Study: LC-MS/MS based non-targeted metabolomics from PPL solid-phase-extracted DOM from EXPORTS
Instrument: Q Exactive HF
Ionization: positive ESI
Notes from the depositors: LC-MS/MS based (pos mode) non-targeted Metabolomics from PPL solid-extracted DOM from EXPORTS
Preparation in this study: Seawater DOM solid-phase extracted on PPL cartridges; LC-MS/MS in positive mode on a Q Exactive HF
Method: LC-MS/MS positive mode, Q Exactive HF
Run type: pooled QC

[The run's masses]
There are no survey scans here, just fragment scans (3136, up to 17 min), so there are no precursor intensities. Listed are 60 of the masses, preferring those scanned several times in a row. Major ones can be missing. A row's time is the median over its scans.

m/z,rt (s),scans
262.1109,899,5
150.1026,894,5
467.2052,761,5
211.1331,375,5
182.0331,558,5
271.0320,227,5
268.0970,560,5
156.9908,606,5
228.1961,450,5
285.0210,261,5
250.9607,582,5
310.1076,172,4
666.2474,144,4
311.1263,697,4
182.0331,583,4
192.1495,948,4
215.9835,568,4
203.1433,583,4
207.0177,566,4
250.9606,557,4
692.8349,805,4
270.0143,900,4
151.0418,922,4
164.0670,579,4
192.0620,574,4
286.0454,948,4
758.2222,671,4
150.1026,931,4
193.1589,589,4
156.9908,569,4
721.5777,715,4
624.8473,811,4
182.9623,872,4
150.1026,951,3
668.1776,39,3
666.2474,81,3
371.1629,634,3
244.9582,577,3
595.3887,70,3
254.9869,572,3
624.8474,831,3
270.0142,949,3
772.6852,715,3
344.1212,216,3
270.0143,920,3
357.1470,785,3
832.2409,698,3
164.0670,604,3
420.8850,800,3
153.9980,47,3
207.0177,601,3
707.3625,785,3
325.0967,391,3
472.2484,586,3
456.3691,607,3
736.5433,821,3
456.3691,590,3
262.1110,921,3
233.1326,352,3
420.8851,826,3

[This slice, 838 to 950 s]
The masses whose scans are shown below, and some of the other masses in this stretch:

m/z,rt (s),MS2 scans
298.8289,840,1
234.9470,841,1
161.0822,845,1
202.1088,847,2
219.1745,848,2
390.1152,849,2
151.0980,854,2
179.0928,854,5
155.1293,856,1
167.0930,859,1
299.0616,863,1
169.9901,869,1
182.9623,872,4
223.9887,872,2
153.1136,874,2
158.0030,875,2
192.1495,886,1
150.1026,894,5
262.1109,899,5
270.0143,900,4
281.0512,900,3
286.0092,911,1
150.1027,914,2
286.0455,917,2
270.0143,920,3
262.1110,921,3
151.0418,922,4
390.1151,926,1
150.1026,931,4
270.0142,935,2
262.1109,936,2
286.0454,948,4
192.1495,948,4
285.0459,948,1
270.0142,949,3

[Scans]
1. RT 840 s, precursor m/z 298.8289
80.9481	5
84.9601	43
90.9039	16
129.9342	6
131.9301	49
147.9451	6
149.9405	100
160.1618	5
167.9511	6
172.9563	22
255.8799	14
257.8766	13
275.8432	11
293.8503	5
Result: Reads as inorganic or metal-containing ion. Estimated probability 0.80.

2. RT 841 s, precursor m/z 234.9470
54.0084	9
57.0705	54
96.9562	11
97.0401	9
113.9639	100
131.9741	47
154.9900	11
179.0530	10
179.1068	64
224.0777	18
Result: Losses from the precursor: SO3 to 154.9900.

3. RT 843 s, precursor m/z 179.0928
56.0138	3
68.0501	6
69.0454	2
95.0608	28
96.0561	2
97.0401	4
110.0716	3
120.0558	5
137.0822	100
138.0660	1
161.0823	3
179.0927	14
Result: The ion is C8H11N4O+. Estimated probability 1.00.
Peaks:
- 68.0501 = C4H6N+
- 95.0608 = C5H7N2+ (loss of C3H4N2O)
- 120.0558 = C6H6N3+ (loss of C2H5NO)
- 137.0822 = C6H9N4+ (loss of C2H2O)
- 179.0927 = precursor

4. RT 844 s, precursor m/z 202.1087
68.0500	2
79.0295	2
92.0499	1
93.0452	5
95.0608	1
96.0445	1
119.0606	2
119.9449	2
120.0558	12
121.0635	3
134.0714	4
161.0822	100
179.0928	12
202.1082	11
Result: The ion is C10H12N5+. Estimated probability 0.99.
Peaks:
- 93.0452 = C5H5N2+
- 120.0558 = C6H6N3+ (loss of C4H6N2)
- 161.0822 = C8H9N4+ (loss of C2H3N)
- 202.1082 = precursor

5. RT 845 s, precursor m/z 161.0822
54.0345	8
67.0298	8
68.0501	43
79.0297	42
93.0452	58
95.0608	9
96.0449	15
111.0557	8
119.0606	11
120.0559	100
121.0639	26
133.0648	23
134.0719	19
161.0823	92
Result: The ion is C8H9N4+. Estimated probability 1.00.
Peaks:
- 54.0345 = C3H4N+
- 67.0298 = C3H3N2+ (loss of C5H6N2)
- 68.0501 = C4H6N+ (loss of C4H3N3)
- 79.0297 = C4H3N2+ (loss of C4H6N2)
- 93.0452 = C5H5N2+ (loss of C3H4N2)
- 95.0608 = C5H7N2+ (loss of C3H2N2)
- 119.0606 = C7H7N2+ (loss of CH2N2)
- 120.0559 = C6H6N3+ (loss of C2H3N)
- 121.0639 = C6H7N3+•
- 133.0648 = C7H7N3+•
- 134.0719 = C7H8N3+ (loss of HCN)
- 161.0823 = precursor

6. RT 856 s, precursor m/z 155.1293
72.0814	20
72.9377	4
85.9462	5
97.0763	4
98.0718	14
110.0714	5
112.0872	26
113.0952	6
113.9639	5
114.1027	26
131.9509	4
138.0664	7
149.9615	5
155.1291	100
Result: The ion is C7H15N4+. Estimated probability 0.99.
Peaks:
- 72.0814 = C4H10N+ (loss of C3H5N3)
- 97.0763 = C5H9N2+ (loss of C2H6N2)
- 98.0718 = C4H8N3+ (loss of C3H7N)
- 110.0714 = C5H8N3+ (loss of C2H7N)
- 112.0872 = C5H10N3+ (loss of C2H5N)
- 114.1027 = C5H12N3+ (loss of C2H3N)
- 155.1291 = precursor

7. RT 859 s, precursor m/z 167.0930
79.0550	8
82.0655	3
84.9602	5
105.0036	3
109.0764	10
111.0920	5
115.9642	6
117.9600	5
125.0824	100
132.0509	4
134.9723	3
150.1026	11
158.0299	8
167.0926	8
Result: Likely formula C7H10N4O ([M+H]+, ion C7H11N4O+). Estimated probability 0.90.
Peaks:
- 109.0764 = C6H9N2+ (loss of CH2N2O)
- 111.0920 = C6H11N2+ (loss of CN2O)
- 125.0824 = C5H9N4+ (loss of C2H2O)
- 167.0926 = precursor

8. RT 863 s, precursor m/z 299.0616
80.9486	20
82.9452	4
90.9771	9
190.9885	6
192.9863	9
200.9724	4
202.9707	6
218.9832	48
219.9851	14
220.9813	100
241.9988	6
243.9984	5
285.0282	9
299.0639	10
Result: Reads as inorganic or metal-containing ion. Estimated probability 0.80.

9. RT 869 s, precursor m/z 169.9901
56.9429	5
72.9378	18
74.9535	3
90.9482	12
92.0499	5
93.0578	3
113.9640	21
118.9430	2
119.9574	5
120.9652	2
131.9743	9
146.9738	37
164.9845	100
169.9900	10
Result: Reads as inorganic or metal-containing ion. Estimated probability 0.80.

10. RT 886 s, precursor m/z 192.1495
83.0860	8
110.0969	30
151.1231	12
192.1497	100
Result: The ion is C11H18N3+. Estimated probability 1.00.
Peaks:
- 83.0860 = C6H11+
- 110.0969 = C7H12N+ (loss of C4H6N2)
- 151.1231 = C9H15N2+ (loss of C2H3N)
- 192.1497 = precursor

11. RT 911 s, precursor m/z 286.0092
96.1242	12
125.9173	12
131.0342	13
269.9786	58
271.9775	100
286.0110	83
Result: Reads as inorganic or metal-containing ion. Estimated probability 0.65.

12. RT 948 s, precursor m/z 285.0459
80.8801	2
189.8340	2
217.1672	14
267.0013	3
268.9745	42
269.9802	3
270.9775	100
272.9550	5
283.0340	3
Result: Reads as inorganic or metal-containing ion. Estimated probability 0.80.

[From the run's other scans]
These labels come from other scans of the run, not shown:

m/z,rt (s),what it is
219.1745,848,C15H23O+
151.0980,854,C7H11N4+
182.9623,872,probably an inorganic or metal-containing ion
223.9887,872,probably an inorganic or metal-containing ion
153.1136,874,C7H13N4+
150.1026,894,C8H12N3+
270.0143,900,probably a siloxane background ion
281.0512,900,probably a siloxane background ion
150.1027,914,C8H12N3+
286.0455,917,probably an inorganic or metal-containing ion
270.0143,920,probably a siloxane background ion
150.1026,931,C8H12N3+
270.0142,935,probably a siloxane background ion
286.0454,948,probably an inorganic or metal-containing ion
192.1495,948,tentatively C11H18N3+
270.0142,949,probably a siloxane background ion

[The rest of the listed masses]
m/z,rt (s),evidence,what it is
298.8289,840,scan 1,probably an inorganic or metal-containing ion
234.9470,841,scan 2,not assigned
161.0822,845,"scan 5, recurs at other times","C8H9N4+ (perhaps background, or a peak's tail)"
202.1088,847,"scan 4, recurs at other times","C10H12N5+ (perhaps background, or a peak's tail)"
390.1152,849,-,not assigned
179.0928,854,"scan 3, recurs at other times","C8H11N4O+ (perhaps background, or a peak's tail)"
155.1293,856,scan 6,C7H15N4+
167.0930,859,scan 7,probably C7H10N4O [M+H]+
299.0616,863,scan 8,probably an inorganic or metal-containing ion
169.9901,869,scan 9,probably an inorganic or metal-containing ion
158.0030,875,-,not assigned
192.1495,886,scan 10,C11H18N3+
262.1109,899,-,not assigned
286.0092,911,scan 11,probably an inorganic or metal-containing ion
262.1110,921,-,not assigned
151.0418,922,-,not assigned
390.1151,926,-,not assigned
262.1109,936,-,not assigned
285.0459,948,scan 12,probably an inorganic or metal-containing ion